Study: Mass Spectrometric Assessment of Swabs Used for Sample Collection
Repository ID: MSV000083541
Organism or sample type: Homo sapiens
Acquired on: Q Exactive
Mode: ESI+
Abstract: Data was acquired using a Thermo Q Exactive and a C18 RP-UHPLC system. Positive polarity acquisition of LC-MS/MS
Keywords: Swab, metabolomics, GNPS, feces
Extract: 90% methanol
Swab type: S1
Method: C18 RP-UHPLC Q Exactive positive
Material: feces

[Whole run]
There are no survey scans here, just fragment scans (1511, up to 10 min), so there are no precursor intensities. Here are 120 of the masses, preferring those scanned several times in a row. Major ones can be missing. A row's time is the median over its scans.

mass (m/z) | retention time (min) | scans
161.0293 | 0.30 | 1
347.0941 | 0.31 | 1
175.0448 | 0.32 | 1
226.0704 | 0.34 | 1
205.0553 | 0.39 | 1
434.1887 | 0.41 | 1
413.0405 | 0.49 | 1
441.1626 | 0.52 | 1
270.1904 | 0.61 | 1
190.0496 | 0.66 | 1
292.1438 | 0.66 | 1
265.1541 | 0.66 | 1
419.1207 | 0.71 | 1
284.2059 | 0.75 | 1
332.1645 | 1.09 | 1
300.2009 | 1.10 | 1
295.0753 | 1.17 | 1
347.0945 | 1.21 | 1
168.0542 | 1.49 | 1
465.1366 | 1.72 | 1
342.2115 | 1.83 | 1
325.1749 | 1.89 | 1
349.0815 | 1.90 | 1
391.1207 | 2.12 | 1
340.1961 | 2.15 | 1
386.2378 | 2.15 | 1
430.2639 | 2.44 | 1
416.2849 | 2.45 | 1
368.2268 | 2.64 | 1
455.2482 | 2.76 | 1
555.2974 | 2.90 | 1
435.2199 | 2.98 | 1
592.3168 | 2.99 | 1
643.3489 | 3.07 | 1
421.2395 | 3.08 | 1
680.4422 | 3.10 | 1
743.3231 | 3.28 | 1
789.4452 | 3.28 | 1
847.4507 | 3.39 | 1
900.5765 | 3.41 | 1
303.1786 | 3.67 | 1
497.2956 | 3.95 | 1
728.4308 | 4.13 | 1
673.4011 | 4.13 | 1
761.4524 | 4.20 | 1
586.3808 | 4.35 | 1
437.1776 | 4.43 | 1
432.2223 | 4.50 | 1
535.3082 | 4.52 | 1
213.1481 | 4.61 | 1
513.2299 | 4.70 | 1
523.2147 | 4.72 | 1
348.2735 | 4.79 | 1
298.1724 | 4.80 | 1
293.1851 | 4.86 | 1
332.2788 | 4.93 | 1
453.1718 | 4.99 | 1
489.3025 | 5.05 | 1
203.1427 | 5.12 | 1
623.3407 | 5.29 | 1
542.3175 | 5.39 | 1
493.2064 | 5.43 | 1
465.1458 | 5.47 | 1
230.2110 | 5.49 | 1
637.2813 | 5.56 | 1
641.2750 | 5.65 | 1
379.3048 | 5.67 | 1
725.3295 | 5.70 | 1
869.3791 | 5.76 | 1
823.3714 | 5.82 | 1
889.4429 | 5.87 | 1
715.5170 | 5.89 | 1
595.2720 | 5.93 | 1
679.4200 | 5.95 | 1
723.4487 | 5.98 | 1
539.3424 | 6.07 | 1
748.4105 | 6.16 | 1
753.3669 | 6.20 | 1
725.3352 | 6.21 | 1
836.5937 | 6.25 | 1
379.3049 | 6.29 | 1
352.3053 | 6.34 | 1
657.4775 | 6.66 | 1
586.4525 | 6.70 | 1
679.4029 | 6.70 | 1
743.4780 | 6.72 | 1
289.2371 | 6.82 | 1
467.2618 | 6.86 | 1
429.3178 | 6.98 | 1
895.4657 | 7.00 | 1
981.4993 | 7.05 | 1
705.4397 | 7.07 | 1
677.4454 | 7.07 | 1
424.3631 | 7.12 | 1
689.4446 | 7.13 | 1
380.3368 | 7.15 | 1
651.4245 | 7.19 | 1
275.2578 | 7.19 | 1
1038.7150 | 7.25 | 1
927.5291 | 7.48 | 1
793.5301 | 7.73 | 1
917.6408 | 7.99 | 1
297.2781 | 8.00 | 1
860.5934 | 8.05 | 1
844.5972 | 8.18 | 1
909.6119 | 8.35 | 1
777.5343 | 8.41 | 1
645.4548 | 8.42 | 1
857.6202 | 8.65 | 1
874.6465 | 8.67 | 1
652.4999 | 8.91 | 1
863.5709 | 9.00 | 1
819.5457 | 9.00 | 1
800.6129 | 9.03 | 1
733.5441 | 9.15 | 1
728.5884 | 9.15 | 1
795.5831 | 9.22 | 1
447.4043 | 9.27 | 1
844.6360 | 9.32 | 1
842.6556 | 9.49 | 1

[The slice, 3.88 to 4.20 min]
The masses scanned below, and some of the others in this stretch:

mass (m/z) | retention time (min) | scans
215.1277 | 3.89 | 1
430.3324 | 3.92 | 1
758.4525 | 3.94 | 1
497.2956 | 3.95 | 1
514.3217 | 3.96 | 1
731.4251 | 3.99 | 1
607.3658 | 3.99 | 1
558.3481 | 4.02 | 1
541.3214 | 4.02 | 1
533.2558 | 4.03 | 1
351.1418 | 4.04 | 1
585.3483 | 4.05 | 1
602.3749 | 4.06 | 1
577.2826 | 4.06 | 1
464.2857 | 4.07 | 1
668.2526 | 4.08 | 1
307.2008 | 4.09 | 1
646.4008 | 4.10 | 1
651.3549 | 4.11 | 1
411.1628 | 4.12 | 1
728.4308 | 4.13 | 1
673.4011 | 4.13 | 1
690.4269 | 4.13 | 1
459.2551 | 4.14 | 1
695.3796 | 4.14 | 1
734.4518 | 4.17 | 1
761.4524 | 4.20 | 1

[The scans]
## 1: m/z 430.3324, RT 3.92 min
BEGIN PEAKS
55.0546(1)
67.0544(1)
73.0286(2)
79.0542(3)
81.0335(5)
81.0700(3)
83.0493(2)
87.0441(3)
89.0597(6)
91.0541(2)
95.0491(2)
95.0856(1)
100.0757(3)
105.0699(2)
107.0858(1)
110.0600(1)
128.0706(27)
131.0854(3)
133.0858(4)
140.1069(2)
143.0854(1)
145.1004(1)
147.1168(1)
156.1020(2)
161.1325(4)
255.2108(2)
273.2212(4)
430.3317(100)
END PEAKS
Ion C27H44NO3+, likely [M+H]+ of C27H43NO3; structure open.

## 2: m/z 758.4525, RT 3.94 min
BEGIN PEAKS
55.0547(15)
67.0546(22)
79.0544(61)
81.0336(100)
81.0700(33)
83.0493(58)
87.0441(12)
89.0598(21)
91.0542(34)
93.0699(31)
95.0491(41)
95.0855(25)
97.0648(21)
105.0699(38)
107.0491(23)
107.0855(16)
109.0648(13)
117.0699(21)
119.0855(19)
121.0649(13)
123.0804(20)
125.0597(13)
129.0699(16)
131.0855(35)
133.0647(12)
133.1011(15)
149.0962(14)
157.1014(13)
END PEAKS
By mass alone: 105.0699 C8H9+, 95.0491 C6H7O+, 83.0493 C5H7O+, 81.0336 C5H5O+, 79.0544 C6H7+. Formula candidates: C35H68NO16+ 0.59. If right, neutral C35H64O16, [M+NH4]+.

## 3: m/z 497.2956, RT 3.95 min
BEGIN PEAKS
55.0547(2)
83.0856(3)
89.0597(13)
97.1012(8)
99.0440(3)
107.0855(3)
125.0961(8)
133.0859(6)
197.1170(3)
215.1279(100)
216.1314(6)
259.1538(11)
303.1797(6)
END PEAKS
Ion C23H45O11+, likely [M+H]+ of C23H44O11; structure open.
Candidates for C23H44O11 [M+H]+, with the chance of each:
- O=C(CCCCCCCC(=O)OCCOCCOCCOCCO)OCCOCCOCCO (in silico): 0.08
- O=C(O)CCCCCCCC(=O)OCCOCCOCCOCCOCCOCCOCCO (in silico): 0.05
- other: 0.87

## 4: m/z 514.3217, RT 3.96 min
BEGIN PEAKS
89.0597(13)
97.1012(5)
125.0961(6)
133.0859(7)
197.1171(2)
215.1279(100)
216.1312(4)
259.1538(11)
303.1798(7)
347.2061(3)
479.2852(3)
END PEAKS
Appears at about the same time as scan 3, and together they fit one molecule, C23H44O11, as [M+H]+ there and [M+NH4]+ here. So this ion is probably C23H48NO11+.
Candidates for C23H44O11 [M+NH4]+, with the chance of each:
- O=C(O)CCCCCCCC(=O)OCCOCCOCCOCCOCCOCCOCCO (in silico): 0.15
- O=C(CCCCCCCC(=O)OCCOCCOCCOCCO)OCCOCCOCCO (in silico): 0.07
- other: 0.78

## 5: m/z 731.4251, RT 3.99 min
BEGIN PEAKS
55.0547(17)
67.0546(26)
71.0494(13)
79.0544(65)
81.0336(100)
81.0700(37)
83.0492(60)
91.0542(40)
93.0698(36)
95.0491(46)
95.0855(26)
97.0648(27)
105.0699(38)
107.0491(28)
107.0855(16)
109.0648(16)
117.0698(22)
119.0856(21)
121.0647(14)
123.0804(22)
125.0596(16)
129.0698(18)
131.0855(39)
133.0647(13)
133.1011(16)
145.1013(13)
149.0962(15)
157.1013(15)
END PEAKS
By mass alone: 95.0491 C6H7O+, 91.0542 C7H7+, 83.0492 C5H7O+, 81.0336 C5H5O+, 79.0544 C6H7+. Formula candidates: C43H59N2O8+ 0.14.

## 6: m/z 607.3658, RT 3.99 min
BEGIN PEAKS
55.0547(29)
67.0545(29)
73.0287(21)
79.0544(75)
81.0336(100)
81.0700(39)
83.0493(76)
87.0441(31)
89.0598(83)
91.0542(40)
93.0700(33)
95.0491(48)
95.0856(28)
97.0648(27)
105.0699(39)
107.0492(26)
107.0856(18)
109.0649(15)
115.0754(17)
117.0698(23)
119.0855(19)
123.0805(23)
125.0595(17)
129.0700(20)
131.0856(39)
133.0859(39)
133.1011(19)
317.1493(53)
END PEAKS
By mass alone: 95.0491 C6H7O+, 89.0598 C4H9O2+, 83.0493 C5H7O+, 81.0336 C5H5O+, 79.0544 C6H7+. Formula candidates: C30H55O12+ 0.09.

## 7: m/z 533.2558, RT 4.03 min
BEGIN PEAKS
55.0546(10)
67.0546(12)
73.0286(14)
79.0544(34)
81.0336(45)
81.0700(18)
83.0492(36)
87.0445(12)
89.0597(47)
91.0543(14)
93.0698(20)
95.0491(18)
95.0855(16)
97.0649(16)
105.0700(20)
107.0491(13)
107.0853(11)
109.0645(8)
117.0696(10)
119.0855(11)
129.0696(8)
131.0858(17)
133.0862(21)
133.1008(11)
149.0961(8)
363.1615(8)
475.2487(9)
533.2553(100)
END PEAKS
By mass alone: 93.0698 C7H9+, 89.0597 C4H9O2+, 83.0492 C5H7O+, 81.0336 C5H5O+, 79.0544 C6H7+. Formula candidates: C29H41O7S+ 0.60; C23H42NaO12+ 0.21; C20H41N2O14+ 0.13. If right, neutral C29H40O7S, [M+H]+.

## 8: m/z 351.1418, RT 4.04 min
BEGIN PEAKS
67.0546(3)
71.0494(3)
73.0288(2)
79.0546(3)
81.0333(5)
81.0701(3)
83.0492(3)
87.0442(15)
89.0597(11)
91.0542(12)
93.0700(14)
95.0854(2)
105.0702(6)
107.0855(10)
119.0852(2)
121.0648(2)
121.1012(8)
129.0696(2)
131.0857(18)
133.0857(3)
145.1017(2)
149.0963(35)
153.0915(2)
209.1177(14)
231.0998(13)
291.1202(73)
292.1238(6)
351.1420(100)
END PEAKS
Precursor loses C2H4O2 to 291.1202. Tentative composition C16H24NaO7+.

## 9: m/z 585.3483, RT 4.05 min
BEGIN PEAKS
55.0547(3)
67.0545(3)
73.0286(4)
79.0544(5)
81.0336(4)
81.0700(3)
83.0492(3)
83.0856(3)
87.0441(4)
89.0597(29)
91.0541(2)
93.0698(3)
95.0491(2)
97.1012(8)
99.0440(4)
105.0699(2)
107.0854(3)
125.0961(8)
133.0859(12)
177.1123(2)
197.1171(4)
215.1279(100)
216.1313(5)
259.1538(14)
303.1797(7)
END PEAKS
Ion formula C27H53O13+; adduct and structure open.

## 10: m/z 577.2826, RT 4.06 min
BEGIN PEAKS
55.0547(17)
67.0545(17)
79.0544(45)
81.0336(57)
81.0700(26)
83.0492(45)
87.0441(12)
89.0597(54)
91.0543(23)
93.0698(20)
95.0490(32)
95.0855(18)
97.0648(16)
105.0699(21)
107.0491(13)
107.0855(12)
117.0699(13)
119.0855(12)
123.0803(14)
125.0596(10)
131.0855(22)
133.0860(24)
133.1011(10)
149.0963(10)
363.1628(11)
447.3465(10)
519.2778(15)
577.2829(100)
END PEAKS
Ion C25H46NaO13+, likely [M+Na]+ of C25H46O13; structure open. Another ion of the same compound would help confirm this.

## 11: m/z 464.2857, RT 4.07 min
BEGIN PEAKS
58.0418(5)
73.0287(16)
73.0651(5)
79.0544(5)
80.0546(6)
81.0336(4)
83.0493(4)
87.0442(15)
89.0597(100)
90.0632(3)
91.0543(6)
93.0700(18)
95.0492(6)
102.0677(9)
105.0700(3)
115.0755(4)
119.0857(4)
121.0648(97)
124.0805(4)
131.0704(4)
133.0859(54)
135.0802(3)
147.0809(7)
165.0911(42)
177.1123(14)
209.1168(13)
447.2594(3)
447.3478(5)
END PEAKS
[M+NH4]+ of C22H38O9; best candidate, uncertain: OCCOCCOCCOCCOCCOCCOCCOCCOc1ccccc1.
Candidates for C22H38O9 [M+NH4]+, with the chance of each:
- OCCOCCOCCOCCOCCOCCOCCOCCOc1ccccc1: 0.57
- C#CCOCCOCCOCCOCCOCCOCCOCCOCCOCC#C: 0.03
- other: 0.40

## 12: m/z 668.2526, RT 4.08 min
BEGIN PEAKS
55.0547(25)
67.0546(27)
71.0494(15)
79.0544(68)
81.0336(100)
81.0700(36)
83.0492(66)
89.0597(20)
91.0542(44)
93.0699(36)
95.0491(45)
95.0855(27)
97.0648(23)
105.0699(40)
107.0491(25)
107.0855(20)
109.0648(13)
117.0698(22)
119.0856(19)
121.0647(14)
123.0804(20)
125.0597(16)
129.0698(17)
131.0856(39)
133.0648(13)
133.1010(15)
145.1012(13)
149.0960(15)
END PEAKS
By mass alone: 95.0491 C6H7O+, 91.0542 C7H7+, 83.0492 C5H7O+, 81.0336 C5H5O+, 79.0544 C6H7+. Formula candidates: C31H42NO15+ 0.30.

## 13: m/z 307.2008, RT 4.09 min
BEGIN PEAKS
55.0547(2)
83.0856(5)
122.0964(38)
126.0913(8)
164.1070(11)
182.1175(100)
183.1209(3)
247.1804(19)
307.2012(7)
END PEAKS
Tentative composition C17H27N2O3+.

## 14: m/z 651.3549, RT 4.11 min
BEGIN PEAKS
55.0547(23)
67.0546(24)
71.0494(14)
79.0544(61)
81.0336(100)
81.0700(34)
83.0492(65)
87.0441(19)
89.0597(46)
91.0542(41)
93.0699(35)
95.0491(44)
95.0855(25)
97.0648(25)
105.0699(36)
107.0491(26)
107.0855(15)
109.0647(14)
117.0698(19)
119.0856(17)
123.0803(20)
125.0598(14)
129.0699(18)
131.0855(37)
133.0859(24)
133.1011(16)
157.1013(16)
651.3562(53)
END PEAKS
Ion C29H56NaO14+, likely [M+Na]+ of C29H56O14; structure open. Another ion of the same compound would help confirm this.

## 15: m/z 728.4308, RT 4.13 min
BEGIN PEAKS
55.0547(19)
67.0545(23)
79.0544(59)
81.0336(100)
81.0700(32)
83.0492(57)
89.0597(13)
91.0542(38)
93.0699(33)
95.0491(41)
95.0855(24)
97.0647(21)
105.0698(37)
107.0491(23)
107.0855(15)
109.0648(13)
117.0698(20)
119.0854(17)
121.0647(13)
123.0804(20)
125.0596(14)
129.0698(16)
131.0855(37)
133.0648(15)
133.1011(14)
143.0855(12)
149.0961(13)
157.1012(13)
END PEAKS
By mass alone: 95.0491 C6H7O+, 91.0542 C7H7+, 83.0492 C5H7O+, 81.0336 C5H5O+, 79.0544 C6H7+. Formula candidates: C36H62N3O12+ 0.43; C34H67NO13P+ 0.09.

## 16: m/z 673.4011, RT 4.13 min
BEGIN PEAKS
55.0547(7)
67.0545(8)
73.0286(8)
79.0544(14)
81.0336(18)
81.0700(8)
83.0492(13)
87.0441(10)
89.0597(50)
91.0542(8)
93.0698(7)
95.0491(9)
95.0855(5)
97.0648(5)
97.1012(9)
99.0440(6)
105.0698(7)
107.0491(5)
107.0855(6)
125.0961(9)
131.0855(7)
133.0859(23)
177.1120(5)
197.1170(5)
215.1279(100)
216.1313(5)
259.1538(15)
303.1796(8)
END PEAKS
Tentative composition C31H61O15+.
Candidates for C31H60O15 [M+H]+, with the chance of each:
- O=C(O)CCCCCCCC(=O)OCCOCCOCCOCCOCCOCCOCCOCCOCCOCCOCCO (in silico): 0.21
- other: 0.79

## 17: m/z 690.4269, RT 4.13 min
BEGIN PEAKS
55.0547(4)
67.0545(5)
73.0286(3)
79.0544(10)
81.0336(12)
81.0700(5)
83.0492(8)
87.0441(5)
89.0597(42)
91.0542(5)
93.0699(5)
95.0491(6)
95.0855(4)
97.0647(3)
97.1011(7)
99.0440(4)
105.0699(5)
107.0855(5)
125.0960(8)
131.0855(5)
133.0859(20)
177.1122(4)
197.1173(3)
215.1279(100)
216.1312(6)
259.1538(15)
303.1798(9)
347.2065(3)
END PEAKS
Ion C31H64NO15+, likely [M+NH4]+ of C31H60O15; structure open.
Candidates for C31H60O15 [M+NH4]+, with the chance of each:
- O=C(O)CCCCCCCC(=O)OCCOCCOCCOCCOCCOCCOCCOCCOCCOCCOCCO (in silico): 0.20
- other: 0.80

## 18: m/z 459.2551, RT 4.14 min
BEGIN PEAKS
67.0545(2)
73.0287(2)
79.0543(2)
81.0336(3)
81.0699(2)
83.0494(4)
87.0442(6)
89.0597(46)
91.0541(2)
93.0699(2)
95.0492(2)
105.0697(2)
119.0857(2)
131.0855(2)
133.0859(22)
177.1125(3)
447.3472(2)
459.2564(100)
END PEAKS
By mass alone: 89.0597 C4H9O2+, 87.0442 C4H7O2+, 83.0494 C5H7O+, 81.0336 C5H5O+, 79.0543 C6H7+. Formula candidates: C21H40NaO9+ 0.09.

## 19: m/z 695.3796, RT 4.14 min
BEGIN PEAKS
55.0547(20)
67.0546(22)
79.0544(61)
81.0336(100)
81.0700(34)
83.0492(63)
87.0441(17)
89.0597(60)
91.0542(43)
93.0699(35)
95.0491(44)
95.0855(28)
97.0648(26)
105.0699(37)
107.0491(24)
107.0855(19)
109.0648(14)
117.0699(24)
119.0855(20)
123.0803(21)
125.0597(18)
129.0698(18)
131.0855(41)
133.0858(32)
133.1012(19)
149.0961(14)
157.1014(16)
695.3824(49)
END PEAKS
Elutes with scan 17, and together they fit one molecule, C31H60O15, as [M+NH4]+ there and [M+Na]+ here. That would make the ion C31H60NaO15+.

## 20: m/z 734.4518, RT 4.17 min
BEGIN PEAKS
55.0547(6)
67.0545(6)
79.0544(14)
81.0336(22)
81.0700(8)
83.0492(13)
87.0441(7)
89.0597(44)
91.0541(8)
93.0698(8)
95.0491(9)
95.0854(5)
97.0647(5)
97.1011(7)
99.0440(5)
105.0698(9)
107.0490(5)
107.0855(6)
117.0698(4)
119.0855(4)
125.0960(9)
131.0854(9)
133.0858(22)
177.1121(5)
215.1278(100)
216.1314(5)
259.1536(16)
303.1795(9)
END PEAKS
Ion C33H68NO16+, likely [M+NH4]+ of C33H64O16; structure open. This scan alone may not settle the call.

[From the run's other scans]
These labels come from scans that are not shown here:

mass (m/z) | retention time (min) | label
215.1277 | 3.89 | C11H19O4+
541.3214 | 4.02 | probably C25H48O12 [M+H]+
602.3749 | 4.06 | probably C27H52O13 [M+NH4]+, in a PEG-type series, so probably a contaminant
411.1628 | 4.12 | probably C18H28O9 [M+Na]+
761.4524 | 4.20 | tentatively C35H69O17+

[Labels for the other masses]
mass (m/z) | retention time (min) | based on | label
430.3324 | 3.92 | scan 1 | probably C27H43NO3 [M+H]+
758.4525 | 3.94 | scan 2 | not assigned
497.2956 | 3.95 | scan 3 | probably C23H44O11 [M+H]+
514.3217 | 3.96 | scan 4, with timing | probably [M+NH4]+ of the molecule that gives 497.2956 (C23H44O11)
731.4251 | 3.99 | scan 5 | not assigned
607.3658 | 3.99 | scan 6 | not assigned
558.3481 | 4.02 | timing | probably [M+NH4]+ of the molecule that gives 541.3214 (C25H48O12)
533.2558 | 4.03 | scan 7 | not assigned
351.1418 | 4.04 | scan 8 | tentatively C16H24NaO7+
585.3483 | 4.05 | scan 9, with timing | probably [M+H]+ of the molecule that gives 602.3749 (C27H52O13), in a PEG-type series, so probably a contaminant
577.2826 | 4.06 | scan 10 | probably C25H46O13 [M+Na]+
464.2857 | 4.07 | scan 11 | tentatively OCCOCCOCCOCCOCCOCCOCCOCCOc1ccccc1, C22H38O9 [M+NH4]+, usually a lab contaminant
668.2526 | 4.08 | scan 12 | not assigned
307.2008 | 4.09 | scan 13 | tentatively C17H27N2O3+
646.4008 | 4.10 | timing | probably [M+NH4]+ of the molecule that gives 651.3549 (C29H56O14)
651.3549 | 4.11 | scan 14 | probably C29H56O14 [M+Na]+
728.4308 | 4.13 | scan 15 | not assigned
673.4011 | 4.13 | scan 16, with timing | probably [M+H]+ of the molecule that gives 690.4269 (C31H60O15), in a PEG-type series, so probably a contaminant
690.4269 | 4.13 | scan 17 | probably C31H60O15 [M+NH4]+, in a PEG-type series, so probably a contaminant
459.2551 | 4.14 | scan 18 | not assigned
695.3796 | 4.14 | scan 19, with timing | probably [M+Na]+ of the molecule that gives 690.4269 (C31H60O15), in a PEG-type series, so probably a contaminant
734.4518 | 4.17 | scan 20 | probably C33H64O16 [M+NH4]+, in a PEG-type series, so probably a contaminant

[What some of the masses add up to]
- At 3.95 min, 2 masses probably come from one molecule, C23H44O11: 497.2956 [M+H]+ and 514.3217 [M+NH4]+.
- At 4.02 min, 2 masses probably come from one molecule, C25H48O12: 541.3214 [M+H]+ and 558.3481 [M+NH4]+.
- At 4.06 min, 2 masses probably come from one molecule, C27H52O13, in a PEG-type series, so probably a contaminant: 602.3749 [M+NH4]+ and 585.3483 [M+H]+.
- At 4.11 min, 2 masses probably come from one molecule, C29H56O14: 651.3549 [M+Na]+ and 646.4008 [M+NH4]+.
- At 4.13 min, 3 masses probably come from one molecule, C31H60O15, in a PEG-type series, so probably a contaminant: 690.4269 [M+NH4]+, 673.4011 [M+H]+ and 695.3796 [M+Na]+.